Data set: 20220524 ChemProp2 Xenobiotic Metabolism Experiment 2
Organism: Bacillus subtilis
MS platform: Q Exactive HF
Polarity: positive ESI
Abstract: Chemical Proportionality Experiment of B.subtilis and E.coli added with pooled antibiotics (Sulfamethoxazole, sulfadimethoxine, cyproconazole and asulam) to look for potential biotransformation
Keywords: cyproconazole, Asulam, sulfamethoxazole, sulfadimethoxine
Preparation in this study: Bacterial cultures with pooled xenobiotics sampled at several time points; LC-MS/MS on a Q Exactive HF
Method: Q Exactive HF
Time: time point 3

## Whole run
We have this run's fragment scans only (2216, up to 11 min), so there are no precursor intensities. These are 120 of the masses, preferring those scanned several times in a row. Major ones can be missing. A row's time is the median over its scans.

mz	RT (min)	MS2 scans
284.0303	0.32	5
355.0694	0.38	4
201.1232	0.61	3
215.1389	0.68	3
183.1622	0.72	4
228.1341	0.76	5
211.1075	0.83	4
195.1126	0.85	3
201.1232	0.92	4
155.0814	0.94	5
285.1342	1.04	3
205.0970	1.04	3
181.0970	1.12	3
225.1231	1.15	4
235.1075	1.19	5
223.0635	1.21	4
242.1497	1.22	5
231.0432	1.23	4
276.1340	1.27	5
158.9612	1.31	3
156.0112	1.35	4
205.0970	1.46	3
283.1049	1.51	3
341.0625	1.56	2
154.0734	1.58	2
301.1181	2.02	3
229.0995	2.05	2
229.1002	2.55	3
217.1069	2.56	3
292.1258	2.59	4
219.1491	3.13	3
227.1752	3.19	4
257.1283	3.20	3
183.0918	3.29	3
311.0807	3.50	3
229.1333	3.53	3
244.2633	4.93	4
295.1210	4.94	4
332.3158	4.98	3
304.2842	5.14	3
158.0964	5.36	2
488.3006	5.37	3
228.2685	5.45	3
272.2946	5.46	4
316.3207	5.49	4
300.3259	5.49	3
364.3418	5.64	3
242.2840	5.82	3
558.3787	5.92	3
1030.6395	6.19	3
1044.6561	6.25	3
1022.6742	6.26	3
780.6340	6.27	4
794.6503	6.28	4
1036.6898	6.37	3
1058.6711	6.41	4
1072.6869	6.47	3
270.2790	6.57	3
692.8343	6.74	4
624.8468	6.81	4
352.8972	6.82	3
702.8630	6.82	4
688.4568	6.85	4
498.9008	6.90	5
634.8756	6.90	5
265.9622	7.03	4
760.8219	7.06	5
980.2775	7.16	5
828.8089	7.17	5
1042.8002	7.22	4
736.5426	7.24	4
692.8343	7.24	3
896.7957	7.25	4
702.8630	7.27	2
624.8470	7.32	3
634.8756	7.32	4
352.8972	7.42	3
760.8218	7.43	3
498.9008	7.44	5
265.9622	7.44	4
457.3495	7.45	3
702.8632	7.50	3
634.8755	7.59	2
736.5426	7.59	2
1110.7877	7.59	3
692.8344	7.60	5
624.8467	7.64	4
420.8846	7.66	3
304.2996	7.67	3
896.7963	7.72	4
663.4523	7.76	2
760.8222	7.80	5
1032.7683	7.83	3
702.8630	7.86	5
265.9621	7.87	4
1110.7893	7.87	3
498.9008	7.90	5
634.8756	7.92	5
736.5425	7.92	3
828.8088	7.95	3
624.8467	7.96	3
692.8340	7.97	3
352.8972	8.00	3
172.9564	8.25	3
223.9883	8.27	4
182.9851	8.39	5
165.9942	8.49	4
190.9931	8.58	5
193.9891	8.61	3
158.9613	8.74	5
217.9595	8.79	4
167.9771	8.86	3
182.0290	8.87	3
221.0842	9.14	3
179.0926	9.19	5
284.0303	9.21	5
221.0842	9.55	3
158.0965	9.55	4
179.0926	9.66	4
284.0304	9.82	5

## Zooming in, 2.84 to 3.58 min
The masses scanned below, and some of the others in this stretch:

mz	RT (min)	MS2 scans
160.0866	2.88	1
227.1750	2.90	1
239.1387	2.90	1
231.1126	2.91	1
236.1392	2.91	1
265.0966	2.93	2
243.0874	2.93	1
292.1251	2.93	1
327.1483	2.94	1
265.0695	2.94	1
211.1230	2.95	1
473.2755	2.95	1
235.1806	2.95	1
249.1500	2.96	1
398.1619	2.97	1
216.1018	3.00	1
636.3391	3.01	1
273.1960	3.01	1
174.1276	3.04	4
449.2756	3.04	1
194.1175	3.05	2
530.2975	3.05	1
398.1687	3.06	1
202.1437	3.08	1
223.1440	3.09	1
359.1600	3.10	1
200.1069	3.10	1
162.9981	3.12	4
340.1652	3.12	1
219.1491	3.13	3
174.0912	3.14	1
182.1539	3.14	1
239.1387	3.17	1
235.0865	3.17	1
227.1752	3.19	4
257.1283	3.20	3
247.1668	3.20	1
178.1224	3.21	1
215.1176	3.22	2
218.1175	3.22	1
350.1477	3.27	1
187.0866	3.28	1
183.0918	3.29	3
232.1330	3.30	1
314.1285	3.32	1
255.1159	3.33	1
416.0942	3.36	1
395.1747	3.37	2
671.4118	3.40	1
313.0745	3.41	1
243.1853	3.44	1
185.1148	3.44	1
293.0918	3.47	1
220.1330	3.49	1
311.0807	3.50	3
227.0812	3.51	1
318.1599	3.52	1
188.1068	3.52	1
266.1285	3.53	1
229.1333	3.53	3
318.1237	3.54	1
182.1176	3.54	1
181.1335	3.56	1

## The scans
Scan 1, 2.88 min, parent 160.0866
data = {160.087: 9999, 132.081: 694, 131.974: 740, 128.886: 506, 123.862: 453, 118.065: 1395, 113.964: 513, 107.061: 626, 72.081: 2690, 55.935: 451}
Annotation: Tentative composition C9H10N3+.

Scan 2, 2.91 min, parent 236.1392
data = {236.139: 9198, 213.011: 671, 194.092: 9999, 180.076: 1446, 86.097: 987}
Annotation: Tentative composition C12H18N3O2+.
Peak assignments:
236.139 precursor
194.092 C9H12N3O2+
180.076 C8H10N3O2+
86.097 C5H12N+

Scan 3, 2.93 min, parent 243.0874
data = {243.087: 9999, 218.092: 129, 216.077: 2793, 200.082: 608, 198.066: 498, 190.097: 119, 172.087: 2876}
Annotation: [M+H]+ of lumichrome (C12H10N4O2); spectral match. Cc1cc2nc3[nH]c(=O)[nH]c(=O)c3nc2cc1C. Belongs to Pteridines and derivatives.
Peak assignments:
243.087 precursor
216.077 C11H10N3O2+
200.082 C11H10N3O+
198.066 C11H8N3O+
172.087 C10H10N3+

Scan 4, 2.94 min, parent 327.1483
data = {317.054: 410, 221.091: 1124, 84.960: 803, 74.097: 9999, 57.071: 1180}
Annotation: Candidate ion formulas, none certain: C14H23N4O3S+ 0.38; C22H19N2O+ 0.12. Fragments with one fitting formula: 74.097 C4H12N+.

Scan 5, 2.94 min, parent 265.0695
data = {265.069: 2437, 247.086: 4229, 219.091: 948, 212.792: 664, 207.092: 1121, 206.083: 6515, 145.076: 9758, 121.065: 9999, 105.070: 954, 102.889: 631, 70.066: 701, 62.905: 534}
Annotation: Elutes with scan 3, and together they fit one molecule, C12H10N4O2, as [M+H]+ there and [M+Na]+ here. Likely lumichrome, Cc1cc2nc3[nH]c(=O)[nH]c(=O)c3nc2cc1C (C12H10N4O2, [M+Na]+). Likely class: Pteridines and derivatives. This ion alone may not settle the call.
Peak assignments:
265.069 precursor
145.076 C9H9N2+
121.065 C8H9O+
105.070 C8H9+

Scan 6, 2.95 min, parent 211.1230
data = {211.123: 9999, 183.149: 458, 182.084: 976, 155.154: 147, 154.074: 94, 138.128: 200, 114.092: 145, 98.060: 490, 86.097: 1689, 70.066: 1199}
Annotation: Likely formula C14H14N2 ([M+H]+, ion C14H15N2+).

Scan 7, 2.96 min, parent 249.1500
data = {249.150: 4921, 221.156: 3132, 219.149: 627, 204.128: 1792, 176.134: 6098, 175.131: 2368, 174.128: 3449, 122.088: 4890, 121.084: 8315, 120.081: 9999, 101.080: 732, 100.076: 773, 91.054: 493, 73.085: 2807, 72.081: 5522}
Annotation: Precursor loses CO to 221.156, CH3NO to 204.128. Fragments with one fitting formula: 174.128 C12H16N+, 72.081 C4H10N+.

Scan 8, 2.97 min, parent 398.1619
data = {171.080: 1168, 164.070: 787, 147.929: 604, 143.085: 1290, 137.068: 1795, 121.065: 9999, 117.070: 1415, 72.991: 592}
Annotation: Candidate ion formulas, none certain: C19H28NO6S+ 0.24. Fragments with one fitting formula: 143.085 C11H11+, 121.065 C8H9O+, 117.070 C9H9+.

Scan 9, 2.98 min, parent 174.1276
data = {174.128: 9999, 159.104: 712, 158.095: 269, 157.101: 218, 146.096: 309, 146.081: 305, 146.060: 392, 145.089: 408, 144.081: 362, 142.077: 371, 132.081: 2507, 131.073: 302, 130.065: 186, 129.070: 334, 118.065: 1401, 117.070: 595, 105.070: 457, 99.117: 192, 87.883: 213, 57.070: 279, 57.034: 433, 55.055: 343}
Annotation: [M+H]+ of C12H15N; probably 2,2,4-Trimethyl-1,2-dihydroquinoline, CC1=CC(C)(C)Nc2ccccc21 or a near isomer.
Peak assignments:
174.128 precursor
159.104 C11H13N+•
157.101 C12H13+
146.096 C10H12N+
145.089 C10H11N+•
144.081 C10H10N+
142.077 C11H10+•
132.081 C9H10N+
131.073 C9H9N+•
130.065 C9H8N+
129.070 C10H9+
118.065 C8H8N+
117.070 C9H9+
105.070 C8H9+
57.070 C4H9+
55.055 C4H7+
Candidates for C12H15N [M+H]+, with the chance of each:
2,2,4-Trimethyl-1,2-dihydroquinoline, CC1=CC(C)(C)Nc2ccccc21: 0.37
not listed: 0.63

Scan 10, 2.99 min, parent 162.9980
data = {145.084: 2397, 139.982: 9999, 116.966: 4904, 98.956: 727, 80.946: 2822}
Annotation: Likely inorganic or metal-containing ion.

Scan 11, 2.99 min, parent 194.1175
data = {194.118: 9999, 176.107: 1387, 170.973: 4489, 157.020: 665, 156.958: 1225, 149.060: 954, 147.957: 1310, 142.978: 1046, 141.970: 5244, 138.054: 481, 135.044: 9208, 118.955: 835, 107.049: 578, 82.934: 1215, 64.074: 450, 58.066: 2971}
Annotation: Ion formula C11H16NO2+; adduct and structure open. This scan alone may not settle the call.

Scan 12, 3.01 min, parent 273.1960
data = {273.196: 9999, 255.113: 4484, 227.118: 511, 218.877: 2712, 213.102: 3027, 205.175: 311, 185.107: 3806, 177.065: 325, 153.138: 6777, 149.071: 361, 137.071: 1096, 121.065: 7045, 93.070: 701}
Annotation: Tentative composition C17H25N2O+.
Peak assignments:
273.196 precursor
185.107 C12H13N2+
153.138 C9H17N2+
149.071 C8H9N2O+
137.071 C7H9N2O+
121.065 C8H9O+
93.070 C7H9+

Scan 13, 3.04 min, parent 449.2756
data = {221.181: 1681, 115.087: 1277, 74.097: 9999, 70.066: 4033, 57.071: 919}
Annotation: Fragments with one fitting formula: 115.087 C5H11N2O+, 74.097 C4H12N+.

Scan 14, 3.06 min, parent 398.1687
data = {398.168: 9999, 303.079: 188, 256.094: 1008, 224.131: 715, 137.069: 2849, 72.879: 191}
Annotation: Tentative composition C19H25N3NaO5+.
Peak assignments:
398.168 precursor
256.094 C13H15NNaO3+
224.131 C15H16N2+•
137.069 C5H10N2NaO+

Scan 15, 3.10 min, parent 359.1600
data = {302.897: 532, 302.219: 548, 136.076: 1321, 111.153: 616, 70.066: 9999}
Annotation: Tentative composition C19H23N2O5+.
Peak assignments:
136.076 C8H10NO+
70.066 C4H8N+

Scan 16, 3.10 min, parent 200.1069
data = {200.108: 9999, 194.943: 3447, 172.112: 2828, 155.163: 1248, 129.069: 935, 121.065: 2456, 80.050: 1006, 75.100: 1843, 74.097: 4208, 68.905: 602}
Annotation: Tentative composition C13H14NO+.

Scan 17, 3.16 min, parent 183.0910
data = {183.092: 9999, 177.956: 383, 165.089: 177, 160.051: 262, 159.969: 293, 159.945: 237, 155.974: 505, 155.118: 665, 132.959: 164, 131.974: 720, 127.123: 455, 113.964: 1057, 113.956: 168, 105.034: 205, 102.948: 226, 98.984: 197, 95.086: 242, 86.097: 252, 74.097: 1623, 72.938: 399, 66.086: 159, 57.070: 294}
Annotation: Fragments with one fitting formula: 86.097 C5H12N+, 74.097 C4H12N+, 57.070 C4H9+.

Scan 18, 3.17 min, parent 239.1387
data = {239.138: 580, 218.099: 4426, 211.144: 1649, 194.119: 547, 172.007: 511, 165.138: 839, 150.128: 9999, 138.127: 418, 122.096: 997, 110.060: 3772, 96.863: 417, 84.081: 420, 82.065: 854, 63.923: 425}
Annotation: Tentative composition C12H19N2O3+.
Peak assignments:
239.138 precursor
211.144 C11H19N2O2+
165.138 C10H17N2+
150.128 C10H16N+
138.127 C9H16N+
122.096 C8H12N+
110.060 C6H8NO+
84.081 C5H10N+
82.065 C5H8N+

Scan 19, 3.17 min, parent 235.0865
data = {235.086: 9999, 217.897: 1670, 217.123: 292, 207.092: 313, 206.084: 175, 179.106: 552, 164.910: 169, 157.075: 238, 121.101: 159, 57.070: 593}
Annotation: Ion formula C15H11N2O+; adduct and structure open. This scan alone may not settle the call.

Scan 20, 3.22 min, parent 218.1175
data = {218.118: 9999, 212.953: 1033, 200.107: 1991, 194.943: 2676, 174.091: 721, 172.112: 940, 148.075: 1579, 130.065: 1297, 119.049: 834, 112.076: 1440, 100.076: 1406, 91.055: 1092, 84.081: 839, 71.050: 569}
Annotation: Likely formula C13H15NO2 ([M+H]+, ion C13H16NO2+).
Peak assignments:
218.118 precursor
200.107 C13H14NO+
174.091 C11H12NO+
172.112 C12H14N+
148.075 C9H10NO+
130.065 C9H8N+
119.049 C8H7O+
112.076 C6H10NO+
100.076 C5H10NO+
91.055 C7H7+
84.081 C5H10N+
71.050 C4H7O+
Candidates for C13H15NO2 [M+H]+, with the chance of each:
1-phenacylpiperidin-2-one, O=C(CN1CCCCC1=O)c1ccccc1: 0.49
O=C1CCCCN1C=Cc1ccccc1O (in silico): 0.04
not listed: 0.47

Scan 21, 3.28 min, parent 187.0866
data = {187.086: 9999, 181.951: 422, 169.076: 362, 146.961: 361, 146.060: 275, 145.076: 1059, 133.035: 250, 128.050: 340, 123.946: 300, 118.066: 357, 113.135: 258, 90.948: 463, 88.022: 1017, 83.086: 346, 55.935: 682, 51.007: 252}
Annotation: Likely formula C11H10N2O ([M+H]+, ion C11H11N2O+).

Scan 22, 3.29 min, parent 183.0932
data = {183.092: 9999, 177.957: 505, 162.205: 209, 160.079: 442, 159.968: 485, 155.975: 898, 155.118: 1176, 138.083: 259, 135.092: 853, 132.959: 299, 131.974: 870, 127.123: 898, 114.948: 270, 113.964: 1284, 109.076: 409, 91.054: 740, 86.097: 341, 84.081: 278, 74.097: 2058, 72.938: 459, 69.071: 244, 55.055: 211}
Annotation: Fragments with one fitting formula: 135.092 C8H11N2+, 91.054 C7H7+, 55.055 C4H7+.

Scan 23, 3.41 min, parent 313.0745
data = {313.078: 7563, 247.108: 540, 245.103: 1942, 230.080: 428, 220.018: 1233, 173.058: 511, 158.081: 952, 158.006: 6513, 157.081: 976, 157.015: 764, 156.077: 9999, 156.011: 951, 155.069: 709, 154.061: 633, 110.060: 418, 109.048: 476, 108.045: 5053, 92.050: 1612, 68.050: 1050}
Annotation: Candidate ion formulas, none certain: C9H14N4NaO7+ 0.26. Fragments with one fitting formula: 156.077 C6H10N3O2+, 154.061 C6H8N3O2+, 108.045 C6H6NO+, 92.050 C6H6N+, 68.050 C4H6N+.

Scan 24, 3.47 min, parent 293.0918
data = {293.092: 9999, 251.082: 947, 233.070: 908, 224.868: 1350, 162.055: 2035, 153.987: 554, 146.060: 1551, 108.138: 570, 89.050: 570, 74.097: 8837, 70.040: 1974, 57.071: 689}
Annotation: Candidate ion formulas, none certain: C17H13N2O3+ 0.56. Top candidate: [M+H]+ of C17H12N2O3. If C17H13N2O3+: assigned product ions: 251.082 C15H11N2O2+, 233.070 C15H9N2O+, 162.055 C9H8NO2+, 146.060 C9H8NO+. Precursor loses C2H2O to 251.082, C2H4O2 to 233.070.

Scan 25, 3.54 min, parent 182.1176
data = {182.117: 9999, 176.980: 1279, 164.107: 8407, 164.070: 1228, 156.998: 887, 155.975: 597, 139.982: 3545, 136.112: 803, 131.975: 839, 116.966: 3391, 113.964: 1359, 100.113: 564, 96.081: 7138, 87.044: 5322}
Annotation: [M+H]+ of C10H15NO2; best candidate, uncertain: 4-(2,5-dimethylpyrrol-1-yl)butanoic acid, Cc1ccc(C)n1CCCC(=O)O.
Peak assignments:
182.117 precursor
164.107 C10H14NO+
136.112 C9H14N+
100.113 C6H14N+
96.081 C6H10N+
87.044 C4H7O2+
Candidates for C10H15NO2 [M+H]+, with the chance of each:
4-(2,5-dimethylpyrrol-1-yl)butanoic acid, Cc1ccc(C)n1CCCC(=O)O: 0.69
not listed: 0.31

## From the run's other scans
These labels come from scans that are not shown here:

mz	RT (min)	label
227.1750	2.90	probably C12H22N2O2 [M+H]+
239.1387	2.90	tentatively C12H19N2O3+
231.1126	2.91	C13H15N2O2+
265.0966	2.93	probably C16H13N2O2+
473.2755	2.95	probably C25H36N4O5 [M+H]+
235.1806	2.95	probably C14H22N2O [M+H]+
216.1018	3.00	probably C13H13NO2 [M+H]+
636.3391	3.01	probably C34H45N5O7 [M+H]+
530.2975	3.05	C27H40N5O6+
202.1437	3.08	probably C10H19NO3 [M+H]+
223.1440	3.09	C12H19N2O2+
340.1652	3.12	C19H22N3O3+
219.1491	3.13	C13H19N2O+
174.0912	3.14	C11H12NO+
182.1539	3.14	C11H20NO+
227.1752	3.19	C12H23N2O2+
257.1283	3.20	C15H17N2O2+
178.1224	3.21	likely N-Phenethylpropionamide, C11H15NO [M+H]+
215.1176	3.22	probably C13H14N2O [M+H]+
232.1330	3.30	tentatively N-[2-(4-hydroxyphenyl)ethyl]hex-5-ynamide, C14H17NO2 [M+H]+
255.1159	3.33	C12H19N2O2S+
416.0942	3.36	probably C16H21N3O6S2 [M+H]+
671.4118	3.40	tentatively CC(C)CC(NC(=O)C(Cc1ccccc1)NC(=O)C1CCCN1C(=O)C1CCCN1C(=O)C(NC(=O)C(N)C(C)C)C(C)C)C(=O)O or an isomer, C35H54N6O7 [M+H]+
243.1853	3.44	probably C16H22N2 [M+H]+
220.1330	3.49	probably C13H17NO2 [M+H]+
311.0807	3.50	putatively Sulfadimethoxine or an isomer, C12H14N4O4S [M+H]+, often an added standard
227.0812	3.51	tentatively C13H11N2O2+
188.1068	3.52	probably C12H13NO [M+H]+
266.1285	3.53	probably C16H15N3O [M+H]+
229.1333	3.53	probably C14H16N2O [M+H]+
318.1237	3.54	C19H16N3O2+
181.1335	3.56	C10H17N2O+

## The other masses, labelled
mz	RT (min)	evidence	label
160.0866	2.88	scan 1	tentatively C9H10N3+
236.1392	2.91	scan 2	tentatively C12H18N3O2+
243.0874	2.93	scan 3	putatively lumichrome, C12H10N4O2 [M+H]+
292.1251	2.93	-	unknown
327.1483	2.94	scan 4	unknown
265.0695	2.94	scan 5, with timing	probably [M+Na]+ of the molecule that gives 243.0874 (putatively lumichrome)
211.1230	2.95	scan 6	probably C14H14N2 [M+H]+
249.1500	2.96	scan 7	unknown
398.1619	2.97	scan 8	unknown
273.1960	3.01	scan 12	tentatively C17H25N2O+
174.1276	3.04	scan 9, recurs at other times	likely 2,2,4-Trimethyl-1,2-dihydroquinoline or an isomer, C12H15N [M+H]+, usually a lab contaminant (perhaps background, or a peak's tail)
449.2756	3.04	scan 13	unknown
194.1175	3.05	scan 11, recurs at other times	probably C11H16NO2+ (perhaps background, or a peak's tail)
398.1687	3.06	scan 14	tentatively C19H25N3NaO5+
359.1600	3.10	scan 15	tentatively C19H23N2O5+
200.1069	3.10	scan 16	tentatively C13H14NO+
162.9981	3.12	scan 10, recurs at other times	probably an inorganic or metal-containing ion (perhaps background, or a peak's tail)
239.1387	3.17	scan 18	tentatively C12H19N2O3+
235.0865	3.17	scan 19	probably C15H11N2O+
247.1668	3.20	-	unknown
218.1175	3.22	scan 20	probably C13H15NO2 [M+H]+
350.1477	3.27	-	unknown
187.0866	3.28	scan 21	probably C11H10N2O [M+H]+
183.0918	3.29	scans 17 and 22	unknown
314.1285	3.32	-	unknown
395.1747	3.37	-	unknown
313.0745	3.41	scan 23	unknown
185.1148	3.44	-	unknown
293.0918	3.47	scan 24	unknown
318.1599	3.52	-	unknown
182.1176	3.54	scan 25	tentatively 4-(2,5-dimethylpyrrol-1-yl)butanoic acid, C10H15NO2 [M+H]+

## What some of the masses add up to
- At 2.93 min, 2 masses probably come from one molecule, putatively lumichrome (C12H10N4O2): 243.0874 [M+H]+ and 265.0695 [M+Na]+.